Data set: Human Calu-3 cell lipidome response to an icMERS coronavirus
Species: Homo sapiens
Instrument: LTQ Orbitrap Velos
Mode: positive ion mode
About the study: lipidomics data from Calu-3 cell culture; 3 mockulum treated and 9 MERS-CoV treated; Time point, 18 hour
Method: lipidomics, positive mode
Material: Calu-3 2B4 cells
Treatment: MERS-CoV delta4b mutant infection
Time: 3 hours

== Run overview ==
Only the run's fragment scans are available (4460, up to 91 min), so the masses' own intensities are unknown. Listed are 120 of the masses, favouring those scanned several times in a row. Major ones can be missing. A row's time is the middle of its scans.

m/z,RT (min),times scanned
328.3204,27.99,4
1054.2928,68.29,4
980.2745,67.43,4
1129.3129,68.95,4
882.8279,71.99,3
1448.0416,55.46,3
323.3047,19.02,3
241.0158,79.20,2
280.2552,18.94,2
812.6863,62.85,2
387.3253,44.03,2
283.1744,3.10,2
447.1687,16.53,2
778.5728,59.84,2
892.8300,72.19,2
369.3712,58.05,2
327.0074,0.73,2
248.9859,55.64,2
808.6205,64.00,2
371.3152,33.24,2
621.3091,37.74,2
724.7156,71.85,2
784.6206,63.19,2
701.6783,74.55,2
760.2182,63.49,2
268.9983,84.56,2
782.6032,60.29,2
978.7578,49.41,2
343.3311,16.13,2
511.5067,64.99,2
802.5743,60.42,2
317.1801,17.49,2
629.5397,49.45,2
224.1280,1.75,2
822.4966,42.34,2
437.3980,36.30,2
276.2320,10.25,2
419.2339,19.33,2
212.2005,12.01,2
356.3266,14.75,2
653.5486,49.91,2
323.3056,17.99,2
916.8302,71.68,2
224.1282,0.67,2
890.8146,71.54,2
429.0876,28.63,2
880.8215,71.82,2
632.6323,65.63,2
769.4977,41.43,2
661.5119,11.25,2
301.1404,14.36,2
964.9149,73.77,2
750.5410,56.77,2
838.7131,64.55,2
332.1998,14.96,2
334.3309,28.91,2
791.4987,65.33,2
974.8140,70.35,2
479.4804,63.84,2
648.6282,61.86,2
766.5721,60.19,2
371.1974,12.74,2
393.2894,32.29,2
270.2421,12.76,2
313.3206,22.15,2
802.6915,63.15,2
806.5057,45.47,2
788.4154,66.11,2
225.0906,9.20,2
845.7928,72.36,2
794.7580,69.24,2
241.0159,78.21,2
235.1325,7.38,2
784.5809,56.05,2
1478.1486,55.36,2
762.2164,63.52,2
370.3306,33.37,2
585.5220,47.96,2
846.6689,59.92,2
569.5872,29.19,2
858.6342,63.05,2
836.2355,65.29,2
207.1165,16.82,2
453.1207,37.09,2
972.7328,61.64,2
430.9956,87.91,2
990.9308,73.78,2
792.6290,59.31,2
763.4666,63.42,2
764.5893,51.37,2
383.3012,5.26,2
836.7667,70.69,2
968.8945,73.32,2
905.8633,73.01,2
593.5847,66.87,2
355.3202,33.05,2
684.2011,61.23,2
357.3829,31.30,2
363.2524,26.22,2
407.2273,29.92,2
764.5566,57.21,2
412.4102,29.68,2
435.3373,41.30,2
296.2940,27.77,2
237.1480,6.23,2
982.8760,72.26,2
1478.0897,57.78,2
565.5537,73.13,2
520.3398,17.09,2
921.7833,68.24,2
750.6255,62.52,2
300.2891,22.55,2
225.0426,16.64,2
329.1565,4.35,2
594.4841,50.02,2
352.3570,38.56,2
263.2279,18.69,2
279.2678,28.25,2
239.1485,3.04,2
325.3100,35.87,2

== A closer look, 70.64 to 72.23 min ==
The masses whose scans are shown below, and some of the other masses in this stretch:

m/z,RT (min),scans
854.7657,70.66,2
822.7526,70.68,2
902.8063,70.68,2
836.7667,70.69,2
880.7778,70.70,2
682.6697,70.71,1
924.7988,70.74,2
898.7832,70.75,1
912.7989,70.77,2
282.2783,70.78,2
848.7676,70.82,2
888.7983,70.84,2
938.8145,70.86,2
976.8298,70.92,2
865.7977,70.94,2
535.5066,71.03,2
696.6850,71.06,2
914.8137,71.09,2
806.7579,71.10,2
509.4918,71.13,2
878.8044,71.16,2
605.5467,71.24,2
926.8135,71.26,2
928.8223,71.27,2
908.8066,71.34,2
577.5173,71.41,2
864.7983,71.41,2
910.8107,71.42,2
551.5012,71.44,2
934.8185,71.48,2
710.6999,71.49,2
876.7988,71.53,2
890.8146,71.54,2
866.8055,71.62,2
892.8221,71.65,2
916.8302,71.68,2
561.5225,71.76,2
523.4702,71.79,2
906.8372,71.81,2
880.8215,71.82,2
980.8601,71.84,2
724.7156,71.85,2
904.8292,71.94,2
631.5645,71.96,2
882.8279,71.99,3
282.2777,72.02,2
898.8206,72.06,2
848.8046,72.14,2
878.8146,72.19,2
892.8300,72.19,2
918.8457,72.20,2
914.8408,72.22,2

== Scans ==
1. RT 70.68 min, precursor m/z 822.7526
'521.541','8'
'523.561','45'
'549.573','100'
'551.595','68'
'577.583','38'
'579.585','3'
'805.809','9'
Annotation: Ion formula probably C51H100NO6+. A better scan would help confirm this.

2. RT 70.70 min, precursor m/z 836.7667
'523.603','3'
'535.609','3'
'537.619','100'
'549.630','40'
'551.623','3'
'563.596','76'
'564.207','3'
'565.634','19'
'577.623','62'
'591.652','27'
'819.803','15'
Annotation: Ion formula C52H102NO6+; adduct and structure open. A better scan would help confirm this.

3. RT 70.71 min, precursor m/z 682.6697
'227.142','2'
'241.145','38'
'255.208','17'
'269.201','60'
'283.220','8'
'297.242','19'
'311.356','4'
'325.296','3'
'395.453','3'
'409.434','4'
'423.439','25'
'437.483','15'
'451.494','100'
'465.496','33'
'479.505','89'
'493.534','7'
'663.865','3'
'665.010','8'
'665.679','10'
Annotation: Ion formula probably C43H88NO4+. A better scan would help confirm this.

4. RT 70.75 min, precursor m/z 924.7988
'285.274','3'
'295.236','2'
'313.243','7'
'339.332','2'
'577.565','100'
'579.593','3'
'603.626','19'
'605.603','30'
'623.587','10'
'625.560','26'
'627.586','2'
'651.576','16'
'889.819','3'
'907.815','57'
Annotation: Ion formula probably C59H106NO6+. A better scan would help confirm this.

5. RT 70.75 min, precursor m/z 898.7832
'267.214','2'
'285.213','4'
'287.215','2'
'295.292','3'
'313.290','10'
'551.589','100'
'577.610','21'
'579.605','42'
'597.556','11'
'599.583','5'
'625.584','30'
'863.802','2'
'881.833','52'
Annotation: Ion formula probably C57H104NO6+.

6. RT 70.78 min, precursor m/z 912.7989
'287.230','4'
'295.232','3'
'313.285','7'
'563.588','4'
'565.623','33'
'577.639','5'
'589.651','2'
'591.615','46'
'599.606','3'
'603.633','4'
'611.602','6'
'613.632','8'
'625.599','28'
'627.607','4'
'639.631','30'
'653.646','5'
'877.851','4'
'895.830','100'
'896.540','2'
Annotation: Ion formula probably C58H106NO6+.

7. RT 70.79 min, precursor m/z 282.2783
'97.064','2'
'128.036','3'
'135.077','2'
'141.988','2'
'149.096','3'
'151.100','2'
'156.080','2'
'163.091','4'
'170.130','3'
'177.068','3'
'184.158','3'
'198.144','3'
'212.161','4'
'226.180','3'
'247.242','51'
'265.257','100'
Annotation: Ion formula probably C18H36NO+. Some main peaks are unassigned, so the spectrum may be mixed.

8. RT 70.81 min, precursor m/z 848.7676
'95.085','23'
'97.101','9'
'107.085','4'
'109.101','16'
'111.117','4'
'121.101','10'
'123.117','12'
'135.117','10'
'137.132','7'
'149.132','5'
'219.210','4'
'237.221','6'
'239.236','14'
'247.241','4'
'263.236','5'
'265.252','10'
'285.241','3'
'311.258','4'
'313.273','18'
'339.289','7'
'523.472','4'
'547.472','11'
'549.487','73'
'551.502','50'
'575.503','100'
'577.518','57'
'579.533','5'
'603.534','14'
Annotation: Level 3: TG 50:2 | C53H98O6 | [M+NH4]+.
Annotated peaks:
  603.534 = C39H71O4+
  579.533 = C37H71O4+
  577.518 = C37H69O4+
  575.503 = C37H67O4+
  551.502 = C35H67O4+
  549.487 = C35H65O4+
  547.472 = C35H63O4+
  339.289 = C21H39O3+
  313.273 = C19H37O3+
  265.252 = C18H33O+
  263.236 = C18H31O+
  239.236 = C16H31O+
  237.221 = C16H29O+
  219.210 = C16H27+
  149.132 = C11H17+
  137.132 = C10H17+
  135.117 = C10H15+
  123.117 = C9H15+
  121.101 = C9H13+
  111.117 = C8H15+
  109.101 = C8H13+
  97.101 = C7H13+
  95.085 = C7H11+

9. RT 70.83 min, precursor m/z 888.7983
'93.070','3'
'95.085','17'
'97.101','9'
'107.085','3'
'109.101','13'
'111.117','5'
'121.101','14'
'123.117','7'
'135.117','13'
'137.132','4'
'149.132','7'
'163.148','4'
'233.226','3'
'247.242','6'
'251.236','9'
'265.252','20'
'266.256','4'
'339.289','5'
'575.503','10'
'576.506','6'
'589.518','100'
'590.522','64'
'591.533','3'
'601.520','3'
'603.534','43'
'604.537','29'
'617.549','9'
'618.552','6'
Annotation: Level 3: TG 53:3 | C56H102O6 | [M+NH4]+.
Annotated peaks:
  617.549 = C40H73O4+
  603.534 = C39H71O4+
  589.518 = C38H69O4+
  575.503 = C37H67O4+
  339.289 = C21H39O3+
  265.252 = C18H33O+
  251.236 = C17H31O+
  247.242 = C18H31+
  149.132 = C11H17+
  135.117 = C10H15+
  123.117 = C9H15+
  121.101 = C9H13+
  111.117 = C8H15+
  109.101 = C8H13+
  97.101 = C7H13+
  95.085 = C7H11+

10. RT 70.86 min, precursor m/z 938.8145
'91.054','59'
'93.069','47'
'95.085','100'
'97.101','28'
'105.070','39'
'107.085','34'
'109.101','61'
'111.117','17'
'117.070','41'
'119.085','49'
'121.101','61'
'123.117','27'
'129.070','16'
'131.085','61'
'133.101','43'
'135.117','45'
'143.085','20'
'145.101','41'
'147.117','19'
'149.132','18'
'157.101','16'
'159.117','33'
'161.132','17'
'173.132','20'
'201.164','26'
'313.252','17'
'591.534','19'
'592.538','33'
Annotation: Ion C60H108NO6+, likely [M+NH4]+ of C60H104O6; structure open. Likely class: Glycerolipids.
Annotated peaks:
  591.534 = C38H71O4+
  313.252 = C22H33O+
  201.164 = C15H21+
  173.132 = C13H17+
  161.132 = C12H17+
  159.117 = C12H15+
  157.101 = C12H13+
  149.132 = C11H17+
  147.117 = C11H15+
  145.101 = C11H13+
  143.085 = C11H11+
  135.117 = C10H15+
  133.101 = C10H13+
  131.085 = C10H11+
  129.070 = C10H9+
  123.117 = C9H15+
  121.101 = C9H13+
  119.085 = C9H11+
  117.070 = C9H9+
  111.117 = C8H15+
  109.101 = C8H13+
  107.085 = C8H11+
  105.070 = C8H9+
  97.101 = C7H13+
  95.085 = C7H11+
  93.069 = C7H9+
  91.054 = C7H7+

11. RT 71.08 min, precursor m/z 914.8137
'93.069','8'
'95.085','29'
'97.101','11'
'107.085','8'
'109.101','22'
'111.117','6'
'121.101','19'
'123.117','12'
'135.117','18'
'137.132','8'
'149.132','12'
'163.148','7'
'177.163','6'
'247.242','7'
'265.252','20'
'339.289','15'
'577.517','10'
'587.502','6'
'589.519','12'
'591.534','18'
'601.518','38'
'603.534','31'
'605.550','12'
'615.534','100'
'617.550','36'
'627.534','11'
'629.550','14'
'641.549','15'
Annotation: [M+NH4]+ of TG 55:4, C58H104O6 (rule-based lipid annotation). Sum composition; the individual chains are not resolved.
Annotated peaks:
  641.549 = C42H73O4+
  629.550 = C41H73O4+
  627.534 = C41H71O4+
  617.550 = C40H73O4+
  615.534 = C40H71O4+
  605.550 = C39H73O4+
  603.534 = C39H71O4+
  601.518 = C39H69O4+
  591.534 = C38H71O4+
  589.519 = C38H69O4+
  587.502 = C38H67O4+
  577.517 = C37H69O4+
  339.289 = C21H39O3+
  265.252 = C18H33O+
  247.242 = C18H31+
  177.163 = C13H21+
  163.148 = C12H19+
  149.132 = C11H17+
  137.132 = C10H17+
  135.117 = C10H15+
  123.117 = C9H15+
  121.101 = C9H13+
  111.117 = C8H15+
  109.101 = C8H13+
  107.085 = C8H11+
  97.101 = C7H13+
  95.085 = C7H11+
  93.069 = C7H9+

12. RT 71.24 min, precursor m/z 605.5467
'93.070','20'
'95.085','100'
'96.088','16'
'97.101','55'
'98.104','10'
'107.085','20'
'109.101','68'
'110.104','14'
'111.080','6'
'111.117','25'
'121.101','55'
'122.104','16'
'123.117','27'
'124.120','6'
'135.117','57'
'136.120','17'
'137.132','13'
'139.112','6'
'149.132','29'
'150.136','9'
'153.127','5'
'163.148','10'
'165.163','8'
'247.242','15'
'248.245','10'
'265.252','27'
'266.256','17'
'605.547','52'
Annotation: Ion formula C39H73O4+; adduct and structure open. Likely class: Glycerolipids.
Annotated peaks:
  605.547 = precursor
  265.252 = C18H33O+
  247.242 = C18H31+
  165.163 = C12H21+
  163.148 = C12H19+
  153.127 = C10H17O+
  149.132 = C11H17+
  139.112 = C9H15O+
  137.132 = C10H17+
  135.117 = C10H15+
  123.117 = C9H15+
  121.101 = C9H13+
  111.117 = C8H15+
  111.080 = C7H11O+
  109.101 = C8H13+
  107.085 = C8H11+
  97.101 = C7H13+
  95.085 = C7H11+
  93.070 = C7H9+

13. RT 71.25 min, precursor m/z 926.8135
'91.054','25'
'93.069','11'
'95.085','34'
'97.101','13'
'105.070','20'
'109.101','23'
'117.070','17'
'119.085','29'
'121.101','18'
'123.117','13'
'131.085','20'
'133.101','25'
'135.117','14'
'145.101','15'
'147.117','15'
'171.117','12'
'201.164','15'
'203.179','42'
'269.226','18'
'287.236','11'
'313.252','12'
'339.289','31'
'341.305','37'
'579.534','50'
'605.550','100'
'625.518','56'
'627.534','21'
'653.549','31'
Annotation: triacylglycerol; TG 56:5; C59H104O6; [M+NH4]+.
Annotated peaks:
  653.549 = C43H73O4+
  627.534 = C41H71O4+
  625.518 = C41H69O4+
  605.550 = C39H73O4+
  579.534 = C37H71O4+
  341.305 = C21H41O3+
  339.289 = C21H39O3+
  313.252 = C22H33O+
  287.236 = C20H31O+
  269.226 = C20H29+
  203.179 = C15H23+
  201.164 = C15H21+
  171.117 = C13H15+
  147.117 = C11H15+
  145.101 = C11H13+
  135.117 = C10H15+
  133.101 = C10H13+
  131.085 = C10H11+
  123.117 = C9H15+
  121.101 = C9H13+
  119.085 = C9H11+
  117.070 = C9H9+
  109.101 = C8H13+
  105.070 = C8H9+
  97.101 = C7H13+
  95.085 = C7H11+
  93.069 = C7H9+
  91.054 = C7H7+

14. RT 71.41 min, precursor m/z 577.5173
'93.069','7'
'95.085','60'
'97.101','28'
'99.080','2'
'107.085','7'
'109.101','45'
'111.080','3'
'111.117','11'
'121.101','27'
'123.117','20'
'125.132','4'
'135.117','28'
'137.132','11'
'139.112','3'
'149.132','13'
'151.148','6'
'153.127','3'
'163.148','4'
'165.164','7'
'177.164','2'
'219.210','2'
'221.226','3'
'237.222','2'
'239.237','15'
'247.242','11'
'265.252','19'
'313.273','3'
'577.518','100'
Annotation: Ion formula C37H69O4+; adduct and structure open. Likely class: Glycerolipids.
Annotated peaks:
  577.518 = precursor
  313.273 = C19H37O3+
  265.252 = C18H33O+
  247.242 = C18H31+
  239.237 = C16H31O+
  221.226 = C16H29+
  165.164 = C12H21+
  163.148 = C12H19+
  153.127 = C10H17O+
  151.148 = C11H19+
  149.132 = C11H17+
  139.112 = C9H15O+
  137.132 = C10H17+
  135.117 = C10H15+
  125.132 = C9H17+
  123.117 = C9H15+
  121.101 = C9H13+
  111.117 = C8H15+
  111.080 = C7H11O+
  109.101 = C8H13+
  107.085 = C8H11+
  97.101 = C7H13+
  95.085 = C7H11+
  93.069 = C7H9+

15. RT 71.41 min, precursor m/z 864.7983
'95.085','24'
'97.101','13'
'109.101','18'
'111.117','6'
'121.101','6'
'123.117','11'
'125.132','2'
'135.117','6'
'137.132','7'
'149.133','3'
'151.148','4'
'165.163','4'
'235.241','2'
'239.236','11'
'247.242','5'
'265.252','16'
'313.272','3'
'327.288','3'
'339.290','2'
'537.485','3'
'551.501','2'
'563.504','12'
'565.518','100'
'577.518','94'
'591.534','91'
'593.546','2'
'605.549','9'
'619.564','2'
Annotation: Level 3: TG 51:1 | C54H102O6 | [M+NH4]+.
Annotated peaks:
  605.549 = C39H73O4+
  591.534 = C38H71O4+
  577.518 = C37H69O4+
  565.518 = C36H69O4+
  563.504 = C36H67O4+
  265.252 = C18H33O+
  247.242 = C18H31+
  239.236 = C16H31O+
  137.132 = C10H17+
  135.117 = C10H15+
  123.117 = C9H15+
  121.101 = C9H13+
  111.117 = C8H15+
  109.101 = C8H13+
  97.101 = C7H13+
  95.085 = C7H11+

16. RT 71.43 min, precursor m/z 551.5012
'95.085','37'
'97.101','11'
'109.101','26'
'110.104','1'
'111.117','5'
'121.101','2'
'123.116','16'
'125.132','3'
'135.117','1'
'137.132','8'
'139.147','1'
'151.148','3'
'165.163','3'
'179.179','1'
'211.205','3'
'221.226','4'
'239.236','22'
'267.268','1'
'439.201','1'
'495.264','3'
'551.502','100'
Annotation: Ion formula C35H67O4+; adduct and structure open. Likely class: Glycerolipids.
Annotated peaks:
  551.502 = precursor
  239.236 = C16H31O+
  221.226 = C16H29+
  211.205 = C14H27O+
  165.163 = C12H21+
  151.148 = C11H19+
  137.132 = C10H17+
  125.132 = C9H17+
  123.116 = C9H15+
  121.101 = C9H13+
  111.117 = C8H15+
  109.101 = C8H13+
  97.101 = C7H13+
  95.085 = C7H11+

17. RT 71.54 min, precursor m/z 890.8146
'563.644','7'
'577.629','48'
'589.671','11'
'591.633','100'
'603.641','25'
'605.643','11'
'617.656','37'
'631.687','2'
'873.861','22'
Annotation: Ion formula C56H108NO6+; adduct and structure open. Likely class: Glycerolipids.
Annotated peaks:
  617.656 = C43H85O+
  603.641 = C42H83O+
  577.629 = C40H81O+

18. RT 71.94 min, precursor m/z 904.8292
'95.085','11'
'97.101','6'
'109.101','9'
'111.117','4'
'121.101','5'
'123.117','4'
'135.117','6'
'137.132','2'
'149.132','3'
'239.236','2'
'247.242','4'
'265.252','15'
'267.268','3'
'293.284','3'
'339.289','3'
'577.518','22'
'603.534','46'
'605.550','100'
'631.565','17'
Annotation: Lipid: TG 54:2 (C57H106O6, [M+NH4]+).
Annotated peaks:
  631.565 = C41H75O4+
  605.550 = C39H73O4+
  603.534 = C39H71O4+
  577.518 = C37H69O4+
  265.252 = C18H33O+
  247.242 = C18H31+
  135.117 = C10H15+
  123.117 = C9H15+
  121.101 = C9H13+
  109.101 = C8H13+
  97.101 = C7H13+
  95.085 = C7H11+

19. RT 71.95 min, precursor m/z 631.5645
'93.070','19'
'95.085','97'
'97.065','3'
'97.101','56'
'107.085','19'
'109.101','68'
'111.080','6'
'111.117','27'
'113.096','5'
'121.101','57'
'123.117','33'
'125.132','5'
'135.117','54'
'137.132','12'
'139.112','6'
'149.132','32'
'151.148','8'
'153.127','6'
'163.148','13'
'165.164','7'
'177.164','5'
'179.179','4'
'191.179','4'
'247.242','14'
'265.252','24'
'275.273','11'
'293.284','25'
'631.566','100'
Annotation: Ion formula C41H75O4+; adduct and structure open. Likely class: Glycerolipids.
Annotated peaks:
  631.566 = precursor
  293.284 = C20H37O+
  275.273 = C20H35+
  265.252 = C18H33O+
  247.242 = C18H31+
  179.179 = C13H23+
  177.164 = C13H21+
  165.164 = C12H21+
  163.148 = C12H19+
  153.127 = C10H17O+
  151.148 = C11H19+
  149.132 = C11H17+
  139.112 = C9H15O+
  137.132 = C10H17+
  135.117 = C10H15+
  125.132 = C9H17+
  123.117 = C9H15+
  121.101 = C9H13+
  113.096 = C7H13O+
  111.117 = C8H15+
  111.080 = C7H11O+
  109.101 = C8H13+
  107.085 = C8H11+
  97.101 = C7H13+
  95.085 = C7H11+
  93.070 = C7H9+

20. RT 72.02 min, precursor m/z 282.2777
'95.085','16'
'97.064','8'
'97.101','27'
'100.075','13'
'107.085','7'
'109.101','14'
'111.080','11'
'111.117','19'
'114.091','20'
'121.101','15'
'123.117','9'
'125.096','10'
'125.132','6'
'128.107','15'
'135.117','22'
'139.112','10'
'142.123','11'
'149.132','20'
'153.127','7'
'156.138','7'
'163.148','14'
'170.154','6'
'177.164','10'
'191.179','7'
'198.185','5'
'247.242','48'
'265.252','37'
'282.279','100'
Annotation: FA 18:1 amide, C18H35NO, [M+H]+ (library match). Compound class: fatty acid amide.
Annotated peaks:
  282.279 = precursor
  265.252 = C18H33O+ (NH3 lost)
  247.242 = C18H31+ (H2O + NH3 lost)
  198.185 = C12H24NO+ (C6H12 lost)
  170.154 = C10H20NO+ (C8H16 lost)
  156.138 = C9H18NO+ (C9H18 lost)
  153.127 = C10H17O+ (C8H19N lost)
  149.132 = C11H17+
  142.123 = C8H16NO+ (C10H20 lost)
  139.112 = C9H15O+ (C9H21N lost)
  135.117 = C10H15+
  128.107 = C7H14NO+ (C11H22 lost)
  125.132 = C9H17+ (C9H19NO lost)
  125.096 = C8H13O+ (C10H23N lost)
  123.117 = C9H15+ (C9H21NO lost)
  121.101 = C9H13+
  114.091 = C6H12NO+ (C12H24 lost)
  111.117 = C8H15+ (C10H21NO lost)
  111.080 = C7H11O+ (C11H25N lost)
  109.101 = C8H13+ (C10H23NO lost)
  107.085 = C8H11+
  100.075 = C5H10NO+ (C13H26 lost)
  97.101 = C7H13+ (C11H23NO lost)
  97.064 = C6H9O+ (C12H27N lost)
  95.085 = C7H11+ (C11H25NO lost)

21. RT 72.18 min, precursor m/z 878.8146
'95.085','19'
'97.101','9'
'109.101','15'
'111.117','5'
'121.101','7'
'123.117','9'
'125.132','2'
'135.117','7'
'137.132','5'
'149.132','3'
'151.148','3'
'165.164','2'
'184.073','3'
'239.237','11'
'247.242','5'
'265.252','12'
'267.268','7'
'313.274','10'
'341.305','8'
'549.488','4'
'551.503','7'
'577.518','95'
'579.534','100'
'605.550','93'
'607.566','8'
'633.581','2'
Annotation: triacylglycerol; TG 52:1; C55H104O6; [M+NH4]+.
Annotated peaks:
  607.566 = C39H75O4+
  605.550 = C39H73O4+
  579.534 = C37H71O4+
  577.518 = C37H69O4+
  551.503 = C35H67O4+
  341.305 = C21H41O3+
  313.274 = C19H37O3+
  267.268 = C18H35O+
  265.252 = C18H33O+
  247.242 = C18H31+
  239.237 = C16H31O+
  137.132 = C10H17+
  135.117 = C10H15+
  123.117 = C9H15+
  121.101 = C9H13+
  111.117 = C8H15+
  109.101 = C8H13+
  97.101 = C7H13+
  95.085 = C7H11+

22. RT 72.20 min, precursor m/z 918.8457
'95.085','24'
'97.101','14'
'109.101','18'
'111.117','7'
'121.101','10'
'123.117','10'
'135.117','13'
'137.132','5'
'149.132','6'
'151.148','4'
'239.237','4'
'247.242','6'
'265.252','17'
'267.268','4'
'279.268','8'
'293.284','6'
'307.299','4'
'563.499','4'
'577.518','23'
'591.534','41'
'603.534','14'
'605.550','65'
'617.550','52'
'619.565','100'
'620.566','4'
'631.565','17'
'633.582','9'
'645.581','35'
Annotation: Level 3: TG 55:2 | C58H108O6 | [M+NH4]+. Only the total of carbons and double bonds is known.
Annotated peaks:
  645.581 = C42H77O4+
  633.582 = C41H77O4+
  631.565 = C41H75O4+
  619.565 = C40H75O4+
  617.550 = C40H73O4+
  605.550 = C39H73O4+
  603.534 = C39H71O4+
  591.534 = C38H71O4+
  577.518 = C37H69O4+
  293.284 = C20H37O+
  279.268 = C19H35O+
  265.252 = C18H33O+
  247.242 = C18H31+
  239.237 = C16H31O+
  149.132 = C11H17+
  137.132 = C10H17+
  135.117 = C10H15+
  123.117 = C9H15+
  121.101 = C9H13+
  111.117 = C8H15+
  109.101 = C8H13+
  97.101 = C7H13+
  95.085 = C7H11+

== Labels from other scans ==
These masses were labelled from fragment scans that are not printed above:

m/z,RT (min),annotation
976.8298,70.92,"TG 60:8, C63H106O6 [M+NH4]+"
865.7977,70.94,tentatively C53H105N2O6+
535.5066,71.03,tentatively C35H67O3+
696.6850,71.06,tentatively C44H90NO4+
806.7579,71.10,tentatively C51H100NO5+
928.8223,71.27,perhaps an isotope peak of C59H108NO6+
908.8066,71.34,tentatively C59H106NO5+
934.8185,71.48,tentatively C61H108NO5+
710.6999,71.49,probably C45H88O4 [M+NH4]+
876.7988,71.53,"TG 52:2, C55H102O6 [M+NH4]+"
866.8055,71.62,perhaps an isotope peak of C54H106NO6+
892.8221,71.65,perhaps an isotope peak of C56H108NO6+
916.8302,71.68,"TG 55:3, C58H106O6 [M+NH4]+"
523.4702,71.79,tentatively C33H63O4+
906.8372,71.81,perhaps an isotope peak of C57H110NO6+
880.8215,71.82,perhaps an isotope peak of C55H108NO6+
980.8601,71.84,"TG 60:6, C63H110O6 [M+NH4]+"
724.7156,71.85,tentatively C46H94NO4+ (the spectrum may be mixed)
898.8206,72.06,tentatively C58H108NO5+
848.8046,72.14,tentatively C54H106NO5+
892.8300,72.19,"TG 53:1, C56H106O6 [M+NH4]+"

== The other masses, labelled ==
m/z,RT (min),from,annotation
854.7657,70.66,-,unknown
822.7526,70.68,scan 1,tentatively C51H100NO6+
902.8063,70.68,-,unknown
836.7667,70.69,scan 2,probably C52H102NO6+
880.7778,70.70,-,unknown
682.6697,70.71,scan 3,tentatively C43H88NO4+
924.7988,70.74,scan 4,tentatively C59H106NO6+
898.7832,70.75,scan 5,tentatively C57H104NO6+
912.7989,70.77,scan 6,tentatively C58H106NO6+
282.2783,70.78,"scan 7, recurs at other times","tentatively C18H36NO+ (the spectrum may be mixed) (perhaps background, or a peak's tail)"
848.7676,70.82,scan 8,"TG 50:2, C53H98O6 [M+NH4]+"
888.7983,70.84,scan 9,"TG 53:3, C56H102O6 [M+NH4]+"
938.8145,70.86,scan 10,probably C60H104O6 [M+NH4]+
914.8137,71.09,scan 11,"TG 55:4, C58H104O6 [M+NH4]+"
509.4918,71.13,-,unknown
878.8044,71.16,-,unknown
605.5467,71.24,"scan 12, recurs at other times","C39H73O4+ (perhaps background, or a peak's tail)"
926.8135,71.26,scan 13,"TG 56:5, C59H104O6 [M+NH4]+"
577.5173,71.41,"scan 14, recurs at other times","C37H69O4+ (perhaps background, or a peak's tail)"
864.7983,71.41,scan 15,"TG 51:1, C54H102O6 [M+NH4]+"
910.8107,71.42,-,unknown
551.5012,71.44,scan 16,C35H67O4+
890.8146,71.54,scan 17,C56H108NO6+
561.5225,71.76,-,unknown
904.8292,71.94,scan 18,"TG 54:2, C57H106O6 [M+NH4]+"
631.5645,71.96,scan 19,C41H75O4+
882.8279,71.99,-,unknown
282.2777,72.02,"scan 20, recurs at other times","putatively FA 18:1 amide, C18H35NO [M+H]+, usually a lab contaminant (perhaps background, or a peak's tail)"
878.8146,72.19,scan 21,"TG 52:1, C55H104O6 [M+NH4]+"
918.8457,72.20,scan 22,"TG 55:2, C58H108O6 [M+NH4]+"
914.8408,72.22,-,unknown